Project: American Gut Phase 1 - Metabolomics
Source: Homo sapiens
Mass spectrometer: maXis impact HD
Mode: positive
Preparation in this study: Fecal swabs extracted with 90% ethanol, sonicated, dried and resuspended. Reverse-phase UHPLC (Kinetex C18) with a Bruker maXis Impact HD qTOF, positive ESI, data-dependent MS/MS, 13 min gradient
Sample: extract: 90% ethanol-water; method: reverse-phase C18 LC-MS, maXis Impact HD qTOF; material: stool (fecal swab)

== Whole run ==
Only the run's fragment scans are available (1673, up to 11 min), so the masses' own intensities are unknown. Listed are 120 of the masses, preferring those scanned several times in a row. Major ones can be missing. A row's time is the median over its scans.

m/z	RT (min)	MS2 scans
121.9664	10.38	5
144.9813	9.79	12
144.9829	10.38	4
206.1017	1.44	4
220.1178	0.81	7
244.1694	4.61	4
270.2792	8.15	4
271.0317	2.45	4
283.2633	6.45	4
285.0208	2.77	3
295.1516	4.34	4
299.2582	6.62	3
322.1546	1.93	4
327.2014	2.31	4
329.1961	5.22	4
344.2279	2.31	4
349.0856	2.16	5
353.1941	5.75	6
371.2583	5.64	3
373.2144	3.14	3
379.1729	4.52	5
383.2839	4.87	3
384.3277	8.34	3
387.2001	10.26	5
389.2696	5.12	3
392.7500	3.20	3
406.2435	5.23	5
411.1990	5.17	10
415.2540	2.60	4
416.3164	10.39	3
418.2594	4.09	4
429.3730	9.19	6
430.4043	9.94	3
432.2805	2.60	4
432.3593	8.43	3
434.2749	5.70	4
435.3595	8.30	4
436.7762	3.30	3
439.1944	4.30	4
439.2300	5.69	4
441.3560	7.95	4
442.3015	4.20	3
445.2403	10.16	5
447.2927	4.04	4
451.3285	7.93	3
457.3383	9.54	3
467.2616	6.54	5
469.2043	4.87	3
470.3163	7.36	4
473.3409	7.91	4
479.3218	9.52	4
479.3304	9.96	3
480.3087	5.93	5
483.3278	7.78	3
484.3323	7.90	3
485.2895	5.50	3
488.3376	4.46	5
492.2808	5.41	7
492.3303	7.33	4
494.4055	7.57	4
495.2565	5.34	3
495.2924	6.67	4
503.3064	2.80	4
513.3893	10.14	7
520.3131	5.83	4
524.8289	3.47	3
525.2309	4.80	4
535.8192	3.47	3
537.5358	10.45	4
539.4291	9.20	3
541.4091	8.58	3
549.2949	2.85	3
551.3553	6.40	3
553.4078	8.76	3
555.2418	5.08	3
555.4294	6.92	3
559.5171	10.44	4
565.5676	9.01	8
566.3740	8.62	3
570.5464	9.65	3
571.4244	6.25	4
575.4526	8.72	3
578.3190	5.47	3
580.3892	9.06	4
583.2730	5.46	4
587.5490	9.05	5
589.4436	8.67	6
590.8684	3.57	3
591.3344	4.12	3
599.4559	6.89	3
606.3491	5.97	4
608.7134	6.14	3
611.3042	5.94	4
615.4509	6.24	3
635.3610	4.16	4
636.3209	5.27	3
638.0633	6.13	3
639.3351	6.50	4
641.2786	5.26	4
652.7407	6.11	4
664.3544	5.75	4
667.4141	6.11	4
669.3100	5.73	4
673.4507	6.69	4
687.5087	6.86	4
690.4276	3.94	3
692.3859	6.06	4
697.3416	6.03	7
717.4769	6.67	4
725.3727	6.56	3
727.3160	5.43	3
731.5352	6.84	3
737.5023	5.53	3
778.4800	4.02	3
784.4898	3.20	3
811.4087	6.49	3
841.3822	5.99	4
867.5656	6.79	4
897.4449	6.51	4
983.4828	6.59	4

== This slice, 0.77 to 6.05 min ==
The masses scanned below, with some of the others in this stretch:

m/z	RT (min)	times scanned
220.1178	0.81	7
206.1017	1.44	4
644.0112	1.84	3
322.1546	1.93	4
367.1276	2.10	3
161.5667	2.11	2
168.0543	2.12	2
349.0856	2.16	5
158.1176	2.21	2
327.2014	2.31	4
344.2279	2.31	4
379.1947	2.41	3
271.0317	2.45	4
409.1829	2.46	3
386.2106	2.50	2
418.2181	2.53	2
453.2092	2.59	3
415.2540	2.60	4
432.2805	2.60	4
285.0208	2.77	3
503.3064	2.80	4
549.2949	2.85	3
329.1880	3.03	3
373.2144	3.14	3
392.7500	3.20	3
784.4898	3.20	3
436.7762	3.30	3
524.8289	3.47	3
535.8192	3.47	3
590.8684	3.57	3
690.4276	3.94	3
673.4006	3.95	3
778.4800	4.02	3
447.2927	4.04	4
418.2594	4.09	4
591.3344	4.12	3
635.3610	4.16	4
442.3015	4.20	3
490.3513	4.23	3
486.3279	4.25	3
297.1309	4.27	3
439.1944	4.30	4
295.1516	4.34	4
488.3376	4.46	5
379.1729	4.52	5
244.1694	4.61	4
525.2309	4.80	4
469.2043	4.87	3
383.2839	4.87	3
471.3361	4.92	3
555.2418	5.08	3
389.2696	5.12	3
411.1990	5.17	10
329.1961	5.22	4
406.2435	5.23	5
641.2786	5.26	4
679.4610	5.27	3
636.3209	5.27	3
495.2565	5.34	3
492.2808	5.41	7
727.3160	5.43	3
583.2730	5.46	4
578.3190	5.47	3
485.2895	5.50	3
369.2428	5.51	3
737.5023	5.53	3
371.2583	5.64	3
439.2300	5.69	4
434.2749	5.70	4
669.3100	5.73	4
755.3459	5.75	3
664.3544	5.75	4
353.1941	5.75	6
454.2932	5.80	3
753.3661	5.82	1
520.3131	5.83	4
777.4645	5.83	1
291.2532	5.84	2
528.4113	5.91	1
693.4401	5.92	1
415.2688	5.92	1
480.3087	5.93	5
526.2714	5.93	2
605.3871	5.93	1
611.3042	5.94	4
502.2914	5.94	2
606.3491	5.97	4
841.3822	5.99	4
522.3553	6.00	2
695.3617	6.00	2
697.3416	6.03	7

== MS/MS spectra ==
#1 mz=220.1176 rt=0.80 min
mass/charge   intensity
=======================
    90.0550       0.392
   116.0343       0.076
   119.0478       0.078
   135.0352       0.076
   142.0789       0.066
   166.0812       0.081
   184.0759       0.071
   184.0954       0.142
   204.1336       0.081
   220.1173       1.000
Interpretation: Losses from the precursor: 2 H2O to 184.0954. Ion C9H18NO5+, likely [M+H]+ of C9H17NO5; structure open.

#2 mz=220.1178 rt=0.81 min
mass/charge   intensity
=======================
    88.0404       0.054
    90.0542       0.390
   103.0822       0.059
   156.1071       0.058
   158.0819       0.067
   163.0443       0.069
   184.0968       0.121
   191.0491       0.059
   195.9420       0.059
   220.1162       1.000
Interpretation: Losses from the precursor: 2 H2O to 184.0968. Ion C9H18NO5+, likely [M+H]+ of C9H17NO5; structure open.

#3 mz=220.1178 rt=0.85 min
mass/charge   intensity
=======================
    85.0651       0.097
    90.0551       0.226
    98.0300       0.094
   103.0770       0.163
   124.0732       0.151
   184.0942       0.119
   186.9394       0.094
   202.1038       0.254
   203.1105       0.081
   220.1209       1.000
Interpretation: Low-mass fragments fit 90.0551 C3H8NO2+, 85.0651 C5H9O+. No formula scored well. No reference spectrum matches.

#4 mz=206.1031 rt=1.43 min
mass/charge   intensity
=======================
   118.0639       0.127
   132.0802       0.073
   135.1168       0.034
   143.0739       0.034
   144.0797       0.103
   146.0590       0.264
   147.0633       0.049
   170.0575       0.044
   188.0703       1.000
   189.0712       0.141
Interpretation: Low-mass fragments fit 144.0797 C10H10N+, 132.0802 C9H10N+. No formula scored well. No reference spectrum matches.

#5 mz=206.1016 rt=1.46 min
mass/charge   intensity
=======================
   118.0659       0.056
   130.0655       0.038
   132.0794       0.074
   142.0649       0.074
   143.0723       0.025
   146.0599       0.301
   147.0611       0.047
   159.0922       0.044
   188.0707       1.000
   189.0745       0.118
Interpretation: Low-mass fragments fit 118.0659 C8H8N+. No formula scored well. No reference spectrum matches.

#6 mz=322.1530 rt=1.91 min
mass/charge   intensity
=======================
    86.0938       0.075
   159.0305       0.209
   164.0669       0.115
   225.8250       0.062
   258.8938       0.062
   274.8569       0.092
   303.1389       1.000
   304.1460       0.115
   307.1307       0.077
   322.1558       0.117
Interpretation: Best ion formula, uncertain: C19H20N3O2+. A better scan would help confirm this.

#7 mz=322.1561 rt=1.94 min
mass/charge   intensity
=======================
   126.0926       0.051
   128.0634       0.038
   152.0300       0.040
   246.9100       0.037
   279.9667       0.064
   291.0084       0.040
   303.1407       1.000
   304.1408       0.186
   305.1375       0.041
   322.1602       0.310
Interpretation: Best ion formula, uncertain: C19H20N3O2+. A better scan would help confirm this.

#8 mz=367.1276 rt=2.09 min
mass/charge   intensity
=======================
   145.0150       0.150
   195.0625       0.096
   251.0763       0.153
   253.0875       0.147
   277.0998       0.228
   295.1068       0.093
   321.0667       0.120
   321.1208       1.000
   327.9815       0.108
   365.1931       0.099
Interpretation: Losses from the precursor: CH2O2 to 321.1208. Best ion formula, uncertain: C20H19N2O5+. A better scan would help confirm this. Confidence 0.81.

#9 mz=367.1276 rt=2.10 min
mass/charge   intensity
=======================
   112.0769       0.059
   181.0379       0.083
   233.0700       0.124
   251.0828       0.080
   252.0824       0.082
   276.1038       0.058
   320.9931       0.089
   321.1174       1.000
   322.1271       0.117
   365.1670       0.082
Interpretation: Best ion formula, uncertain: C20H19N2O5+. A better scan would help confirm this.

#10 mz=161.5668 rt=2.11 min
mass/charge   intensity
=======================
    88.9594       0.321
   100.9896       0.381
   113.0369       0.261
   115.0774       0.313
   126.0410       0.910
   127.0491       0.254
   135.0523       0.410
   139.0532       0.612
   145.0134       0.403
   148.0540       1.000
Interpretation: No formula scored well. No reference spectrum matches.

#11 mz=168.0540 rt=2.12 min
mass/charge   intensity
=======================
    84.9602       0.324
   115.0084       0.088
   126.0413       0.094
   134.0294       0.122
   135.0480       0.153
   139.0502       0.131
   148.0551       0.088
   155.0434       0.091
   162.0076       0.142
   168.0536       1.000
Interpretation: No formula scored well. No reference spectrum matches.

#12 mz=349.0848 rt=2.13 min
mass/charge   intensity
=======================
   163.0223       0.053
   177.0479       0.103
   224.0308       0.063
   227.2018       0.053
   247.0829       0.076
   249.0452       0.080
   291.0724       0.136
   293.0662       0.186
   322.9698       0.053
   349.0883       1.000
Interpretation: No formula scored well. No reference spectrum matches.

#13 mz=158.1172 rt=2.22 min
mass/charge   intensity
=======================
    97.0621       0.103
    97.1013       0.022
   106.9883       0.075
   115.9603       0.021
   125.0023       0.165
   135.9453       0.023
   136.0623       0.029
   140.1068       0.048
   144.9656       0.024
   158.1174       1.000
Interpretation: Losses from the precursor: H2O to 140.1068. Peaks explained: 140.1068 C8H14NO+, 97.1013 C7H13+. Ion C8H16NO2+, likely [M+H]+ of C8H15NO2; structure open.

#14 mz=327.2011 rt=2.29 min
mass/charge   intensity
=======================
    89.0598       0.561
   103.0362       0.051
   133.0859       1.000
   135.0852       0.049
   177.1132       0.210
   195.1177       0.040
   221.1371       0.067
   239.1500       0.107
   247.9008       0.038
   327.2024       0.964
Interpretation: C14H30O8, seen as [M+H]+; assigned to heptaethylene glycol, OCCOCCOCCOCCOCCOCCOCCO. A better scan would help confirm this. Confidence 0.93.
Ranked candidates for C14H30O8 [M+H]+: heptaethylene glycol, OCCOCCOCCOCCOCCOCCOCCO 93% | none of these 7%

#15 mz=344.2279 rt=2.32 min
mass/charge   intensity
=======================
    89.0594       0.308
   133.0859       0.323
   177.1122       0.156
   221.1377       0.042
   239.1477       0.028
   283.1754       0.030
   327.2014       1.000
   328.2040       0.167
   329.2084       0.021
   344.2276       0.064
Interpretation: Comes out with scan 14, and the two masses fit one molecule, C14H30O8, as [M+H]+ there and [M+NH4]+ here. C14H30O8, seen as [M+NH4]+; assigned to heptaethylene glycol, OCCOCCOCCOCCOCCOCCOCCO. Confidence 0.97. Class: Organooxygen compounds.
Ranked candidates for C14H30O8 [M+NH4]+: heptaethylene glycol, OCCOCCOCCOCCOCCOCCOCCO 97% | none of these 3%

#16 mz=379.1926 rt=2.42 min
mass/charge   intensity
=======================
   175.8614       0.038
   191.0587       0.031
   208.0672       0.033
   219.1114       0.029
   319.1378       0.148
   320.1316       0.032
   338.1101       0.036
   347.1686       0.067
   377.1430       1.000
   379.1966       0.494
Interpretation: Best ion formula, uncertain: C15H32NaO9+. This ion alone may not settle the call. Some main peaks are unassigned, so the spectrum may be mixed.

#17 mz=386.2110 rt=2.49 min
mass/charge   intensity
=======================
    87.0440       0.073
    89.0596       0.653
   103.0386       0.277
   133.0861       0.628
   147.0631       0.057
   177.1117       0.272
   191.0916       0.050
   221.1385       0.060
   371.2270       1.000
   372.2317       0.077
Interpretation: Reads as magnesium adduct ion (MgC13H34N2O9+). Confidence 0.74.

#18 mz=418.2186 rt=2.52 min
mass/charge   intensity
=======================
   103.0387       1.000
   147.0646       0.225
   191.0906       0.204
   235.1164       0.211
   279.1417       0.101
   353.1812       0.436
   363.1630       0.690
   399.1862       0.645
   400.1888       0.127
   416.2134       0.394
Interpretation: Low-mass fragments fit 103.0387 C4H7O3+. No formula scored well. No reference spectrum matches.

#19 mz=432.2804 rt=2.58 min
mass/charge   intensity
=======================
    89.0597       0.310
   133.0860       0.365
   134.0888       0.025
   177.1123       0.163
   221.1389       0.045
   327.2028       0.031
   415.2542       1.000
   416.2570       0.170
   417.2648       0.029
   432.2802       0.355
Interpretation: Losses from the precursor: NH3 to 415.2542. Fragments: 415.2542 C18H39O10+, 221.1389 C10H21O5+, 89.0597 C4H9O2+. Likely Nonaethylene glycol, OCCOCCOCCOCCOCCOCCOCCOCCOCCO (C18H38O10, [M+NH4]+). Confidence 0.87. Class: Organooxygen compounds.
Ranked candidates for C18H38O10 [M+NH4]+: Nonaethylene glycol, OCCOCCOCCOCCOCCOCCOCCOCCOCCO 87% | none of these 13%

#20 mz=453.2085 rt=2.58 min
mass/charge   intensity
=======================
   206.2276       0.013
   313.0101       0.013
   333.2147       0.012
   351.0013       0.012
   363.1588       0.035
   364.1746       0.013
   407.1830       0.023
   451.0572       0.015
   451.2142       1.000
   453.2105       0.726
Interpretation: Appears at about the same time as scan 19, and the two masses fit one molecule, C18H38O10, as [M+NH4]+ there and [M+K]+ here. The ion is then C18H38KO10+.

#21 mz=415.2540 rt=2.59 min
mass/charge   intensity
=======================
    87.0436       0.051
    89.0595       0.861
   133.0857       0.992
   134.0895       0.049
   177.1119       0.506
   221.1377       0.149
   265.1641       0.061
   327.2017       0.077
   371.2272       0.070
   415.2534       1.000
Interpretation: Elutes with scan 19, and the two masses fit one molecule, C18H38O10, as [M+NH4]+ there and [M+H]+ here. Assigned ions: 327.2017 C14H31O8+, 221.1377 C10H21O5+, 89.0595 C4H9O2+. Nonaethylene glycol, C18H38O10, [M+H]+, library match (level 2). SMILES OCCOCCOCCOCCOCCOCCOCCOCCOCCO. (Organic oxygen compounds > Organooxygen compounds)

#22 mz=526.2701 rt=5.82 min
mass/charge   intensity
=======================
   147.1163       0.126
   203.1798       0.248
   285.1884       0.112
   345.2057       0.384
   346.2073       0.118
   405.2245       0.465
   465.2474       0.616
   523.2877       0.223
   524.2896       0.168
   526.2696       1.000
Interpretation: Low-mass fragments fit 147.1163 C11H15+. No formula scored well. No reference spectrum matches.

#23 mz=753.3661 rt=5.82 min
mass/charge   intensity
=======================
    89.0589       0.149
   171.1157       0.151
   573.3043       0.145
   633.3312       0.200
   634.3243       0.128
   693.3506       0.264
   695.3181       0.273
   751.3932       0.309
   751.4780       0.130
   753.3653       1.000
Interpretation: Losses from the precursor: C6H12O6 to 573.3043. Best ion formula, uncertain: C36H58NaO15+. A better scan would help confirm this.

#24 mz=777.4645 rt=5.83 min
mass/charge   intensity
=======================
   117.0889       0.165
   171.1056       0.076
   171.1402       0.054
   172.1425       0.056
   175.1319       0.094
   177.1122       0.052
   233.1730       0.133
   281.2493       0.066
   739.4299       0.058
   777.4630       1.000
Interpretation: Best ion formula, uncertain: C37H70NaO15+. This ion alone may not settle the call.

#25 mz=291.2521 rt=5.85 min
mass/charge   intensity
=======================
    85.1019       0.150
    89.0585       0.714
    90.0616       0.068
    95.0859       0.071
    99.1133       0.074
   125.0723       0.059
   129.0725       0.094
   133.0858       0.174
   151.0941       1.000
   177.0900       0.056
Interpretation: Ion C16H35O4+, likely [M+H]+ of C16H34O4; structure open. Confidence 0.91. Class: Organooxygen compounds. A better scan would help confirm this.
Ranked candidates for C16H34O4 [M+H]+: 2-[2-(2-decoxyethoxy)ethoxy]ethanol, CCCCCCCCCCOCCOCCOCCO 44% | 2-[2-(2-decan-2-yloxyethoxy)ethoxy]ethanol, CCCCCCCCC(C)OCCOCCOCCO 13% | 2-[2-(2-decan-3-yloxyethoxy)ethoxy]ethanol, CCCCCCCC(CC)OCCOCCOCCO 4% | none of these 39%

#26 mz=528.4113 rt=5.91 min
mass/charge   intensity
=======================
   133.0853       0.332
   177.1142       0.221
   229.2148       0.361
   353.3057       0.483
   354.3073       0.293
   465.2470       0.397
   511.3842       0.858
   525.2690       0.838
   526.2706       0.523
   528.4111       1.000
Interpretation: Losses from the precursor: NH3 to 511.3842. Fragment formulas: 511.3842 C26H55O9+, 229.2148 C14H29O2+. The ion is C26H58NO9+.

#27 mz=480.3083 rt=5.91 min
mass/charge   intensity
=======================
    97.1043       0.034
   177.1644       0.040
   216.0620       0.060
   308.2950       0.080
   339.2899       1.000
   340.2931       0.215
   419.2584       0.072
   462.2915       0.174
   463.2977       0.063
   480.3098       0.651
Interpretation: lysophosphatidylethanolamine; LPE 18:1; C23H46NO7P; [M+H]+.

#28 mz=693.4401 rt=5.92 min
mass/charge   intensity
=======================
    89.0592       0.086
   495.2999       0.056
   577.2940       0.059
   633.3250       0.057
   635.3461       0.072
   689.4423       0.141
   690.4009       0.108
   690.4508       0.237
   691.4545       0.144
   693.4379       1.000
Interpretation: Low-mass fragments fit 89.0592 C4H9O2+. Often a marker: 89.0592 (polyethylene glycol unit); isomers are possible. No formula scored well. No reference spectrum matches.

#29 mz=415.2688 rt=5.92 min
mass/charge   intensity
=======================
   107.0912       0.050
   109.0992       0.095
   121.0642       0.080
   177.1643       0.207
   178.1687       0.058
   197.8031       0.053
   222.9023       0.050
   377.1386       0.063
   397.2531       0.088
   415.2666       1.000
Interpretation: Best ion formula, uncertain: C22H39O7+.

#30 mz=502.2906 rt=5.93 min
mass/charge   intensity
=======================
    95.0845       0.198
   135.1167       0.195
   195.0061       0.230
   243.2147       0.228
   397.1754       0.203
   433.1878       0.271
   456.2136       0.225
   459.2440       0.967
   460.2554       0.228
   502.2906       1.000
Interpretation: Comes out with scan 27, and the two masses fit one molecule, C23H46NO7P, as [M+H]+ there and [M+Na]+ here. So this ion is probably C23H46NNaO7P+.

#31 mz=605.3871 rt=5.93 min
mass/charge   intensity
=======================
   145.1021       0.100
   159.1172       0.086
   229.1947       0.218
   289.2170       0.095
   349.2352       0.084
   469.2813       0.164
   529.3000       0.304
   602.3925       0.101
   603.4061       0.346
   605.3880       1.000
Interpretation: The ion is C29H58NaO11+. This ion alone may not settle the call.

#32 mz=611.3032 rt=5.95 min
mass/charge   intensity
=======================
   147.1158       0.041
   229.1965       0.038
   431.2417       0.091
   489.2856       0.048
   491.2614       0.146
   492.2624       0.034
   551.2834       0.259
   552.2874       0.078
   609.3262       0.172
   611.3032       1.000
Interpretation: Losses from the precursor: C2H4O2 to 551.2834, C6H12O6 to 431.2417. Best ion formula, uncertain: C29H48NaO12+. A better scan would help confirm this. Confidence 0.86.

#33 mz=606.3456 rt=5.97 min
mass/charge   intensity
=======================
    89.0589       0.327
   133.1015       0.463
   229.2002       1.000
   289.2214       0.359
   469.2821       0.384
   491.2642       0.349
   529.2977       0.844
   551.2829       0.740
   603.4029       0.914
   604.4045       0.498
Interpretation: Best ion formula, uncertain: C29H52NO12+. A better scan would help confirm this.

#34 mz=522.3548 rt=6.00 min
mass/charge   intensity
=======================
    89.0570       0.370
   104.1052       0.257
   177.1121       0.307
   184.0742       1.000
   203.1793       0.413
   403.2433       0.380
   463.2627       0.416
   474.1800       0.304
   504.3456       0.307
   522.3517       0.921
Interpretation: Losses from the precursor: H2O to 504.3456. Fragments: 504.3456 C26H51NO6P+, 203.1793 C15H23+. Best ion formula, uncertain: C26H53NO7P+.

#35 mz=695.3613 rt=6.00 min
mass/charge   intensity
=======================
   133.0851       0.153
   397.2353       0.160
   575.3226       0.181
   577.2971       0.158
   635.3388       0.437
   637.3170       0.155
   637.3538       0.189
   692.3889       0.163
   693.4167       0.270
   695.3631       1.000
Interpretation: Losses from the precursor: C2H4O2 to 635.3388. Assigned product ions: 575.3226 C32H47O9+, 397.2353 C23H34NaO4+. Best ion formula, uncertain: C34H56NaO13+.

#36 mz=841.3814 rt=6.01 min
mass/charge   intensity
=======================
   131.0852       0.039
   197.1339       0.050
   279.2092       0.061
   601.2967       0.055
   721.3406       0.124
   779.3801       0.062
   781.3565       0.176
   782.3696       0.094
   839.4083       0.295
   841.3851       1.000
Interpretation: Losses from the precursor: C2H4O2 to 781.3565. Best ion formula, uncertain: C39H62NaO18+. This ion alone may not settle the call. Confidence 0.79.

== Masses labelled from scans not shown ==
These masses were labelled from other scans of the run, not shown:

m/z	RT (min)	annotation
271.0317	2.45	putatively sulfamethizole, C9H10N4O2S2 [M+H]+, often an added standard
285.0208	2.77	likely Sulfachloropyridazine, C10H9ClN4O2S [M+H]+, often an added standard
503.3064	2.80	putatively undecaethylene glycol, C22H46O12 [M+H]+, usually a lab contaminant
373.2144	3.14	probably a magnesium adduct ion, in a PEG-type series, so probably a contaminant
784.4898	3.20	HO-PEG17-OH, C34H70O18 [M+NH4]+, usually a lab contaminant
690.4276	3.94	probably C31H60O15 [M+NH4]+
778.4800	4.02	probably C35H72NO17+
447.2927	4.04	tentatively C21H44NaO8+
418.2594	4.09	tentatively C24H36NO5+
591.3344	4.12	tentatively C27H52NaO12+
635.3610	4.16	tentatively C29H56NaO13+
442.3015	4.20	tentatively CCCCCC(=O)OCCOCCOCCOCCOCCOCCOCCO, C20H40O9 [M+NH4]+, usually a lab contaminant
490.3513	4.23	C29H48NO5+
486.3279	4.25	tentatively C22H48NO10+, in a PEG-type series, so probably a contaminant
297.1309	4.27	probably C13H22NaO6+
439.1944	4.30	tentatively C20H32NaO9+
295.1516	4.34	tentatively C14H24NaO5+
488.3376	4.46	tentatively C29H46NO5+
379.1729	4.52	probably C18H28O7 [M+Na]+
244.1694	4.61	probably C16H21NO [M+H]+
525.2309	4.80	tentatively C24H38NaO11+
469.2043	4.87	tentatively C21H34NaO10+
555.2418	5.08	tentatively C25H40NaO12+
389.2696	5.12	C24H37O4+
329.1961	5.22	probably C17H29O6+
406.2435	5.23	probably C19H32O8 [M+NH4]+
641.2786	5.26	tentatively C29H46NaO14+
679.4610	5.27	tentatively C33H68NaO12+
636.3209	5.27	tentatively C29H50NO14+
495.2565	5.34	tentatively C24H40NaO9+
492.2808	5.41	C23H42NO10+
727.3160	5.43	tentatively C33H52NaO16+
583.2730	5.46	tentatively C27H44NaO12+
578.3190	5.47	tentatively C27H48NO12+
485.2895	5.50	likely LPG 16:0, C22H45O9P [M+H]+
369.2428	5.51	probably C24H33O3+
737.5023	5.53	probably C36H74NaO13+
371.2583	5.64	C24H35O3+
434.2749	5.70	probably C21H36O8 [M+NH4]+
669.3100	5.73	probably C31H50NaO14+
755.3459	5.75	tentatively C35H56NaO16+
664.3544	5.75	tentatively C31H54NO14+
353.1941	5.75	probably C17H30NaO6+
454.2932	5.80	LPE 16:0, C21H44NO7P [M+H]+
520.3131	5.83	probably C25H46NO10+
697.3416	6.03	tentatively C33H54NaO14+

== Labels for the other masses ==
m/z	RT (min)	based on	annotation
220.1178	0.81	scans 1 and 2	probably C9H17NO5 [M+H]+
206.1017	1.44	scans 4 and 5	not assigned
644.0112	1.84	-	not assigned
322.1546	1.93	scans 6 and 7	tentatively C19H20N3O2+
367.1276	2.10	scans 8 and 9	tentatively C20H19N2O5+
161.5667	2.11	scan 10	not assigned
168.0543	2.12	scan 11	not assigned
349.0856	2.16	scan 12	not assigned
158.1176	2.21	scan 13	probably C8H15NO2 [M+H]+
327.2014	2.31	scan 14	likely heptaethylene glycol, C14H30O8 [M+H]+, usually a lab contaminant
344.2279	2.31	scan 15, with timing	probably [M+NH4]+ of the molecule that gives 327.2014 (likely heptaethylene glycol), usually a lab contaminant
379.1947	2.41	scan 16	tentatively C15H32NaO9+ (the spectrum may be mixed)
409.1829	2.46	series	probably an ethoxylated polymer, one of a series 44.026 Da apart in neutral mass
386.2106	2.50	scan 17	probably a magnesium adduct ion
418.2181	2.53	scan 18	not assigned
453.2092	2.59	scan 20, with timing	probably [M+K]+ of the molecule that gives 415.2540 (putatively Nonaethylene glycol), usually a lab contaminant
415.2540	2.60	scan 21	putatively Nonaethylene glycol, C18H38O10 [M+H]+, usually a lab contaminant
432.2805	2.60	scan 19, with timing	probably [M+NH4]+ of the molecule that gives 415.2540 (putatively Nonaethylene glycol), usually a lab contaminant
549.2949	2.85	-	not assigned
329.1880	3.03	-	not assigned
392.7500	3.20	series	probably an ethoxylated polymer, one of a series 44.026 Da apart in neutral mass
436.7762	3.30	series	probably an ethoxylated polymer, one of a series 44.026 Da apart in neutral mass
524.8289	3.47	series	probably an ethoxylated polymer, one of a series 44.026 Da apart in neutral mass
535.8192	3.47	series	probably an ethoxylated polymer, one of a series 44.026 Da apart in neutral mass
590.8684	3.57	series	probably an ethoxylated polymer, one of a series 44.026 Da apart in neutral mass
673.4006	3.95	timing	probably [M+H]+ of the molecule that gives 690.4276 (C31H60O15)
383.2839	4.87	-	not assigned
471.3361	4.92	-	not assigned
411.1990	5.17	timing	probably [M+Na]+ of the molecule that gives 406.2435 (C19H32O8)
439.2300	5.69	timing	probably [M+Na]+ of the molecule that gives 434.2749 (C21H36O8)
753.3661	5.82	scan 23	tentatively C36H58NaO15+
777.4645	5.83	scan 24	tentatively C37H70NaO15+
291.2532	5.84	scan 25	probably C16H34O4 [M+H]+
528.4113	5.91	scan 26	probably C26H58NO9+
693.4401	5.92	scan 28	not assigned
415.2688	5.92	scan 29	tentatively C22H39O7+
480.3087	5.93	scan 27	LPE 18:1, C23H46NO7P [M+H]+
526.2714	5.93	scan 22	not assigned
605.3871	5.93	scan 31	probably C29H58NaO11+
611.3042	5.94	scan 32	tentatively C29H48NaO12+
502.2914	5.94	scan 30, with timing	probably [M+Na]+ of the molecule that gives 480.3087 (LPE 18:1)
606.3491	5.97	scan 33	tentatively C29H52NO12+
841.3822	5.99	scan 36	tentatively C39H62NaO18+
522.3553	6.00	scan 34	tentatively C26H53NO7P+
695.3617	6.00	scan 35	tentatively C34H56NaO13+

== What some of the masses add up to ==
- At 2.31 min, 2 masses probably come from one molecule, likely heptaethylene glycol (C14H30O8), usually a lab contaminant: 327.2014 [M+H]+ and 344.2279 [M+NH4]+.
- At 2.60 min, 3 masses probably come from one molecule, putatively Nonaethylene glycol (C18H38O10), usually a lab contaminant: 415.2540 [M+H]+, 432.2805 [M+NH4]+ and 453.2092 [M+K]+.
- At 3.94 min, 2 masses probably come from one molecule, C31H60O15: 690.4276 [M+NH4]+ and 673.4006 [M+H]+.
- At 5.23 min, 2 masses probably come from one molecule, C19H32O8: 406.2435 [M+NH4]+ and 411.1990 [M+Na]+.
- At 5.70 min, 2 masses probably come from one molecule, C21H36O8: 434.2749 [M+NH4]+ and 439.2300 [M+Na]+.
- At 5.93 min, 2 masses probably come from one molecule, LPE 18:1 (C23H46NO7P): 480.3087 [M+H]+ and 502.2914 [M+Na]+.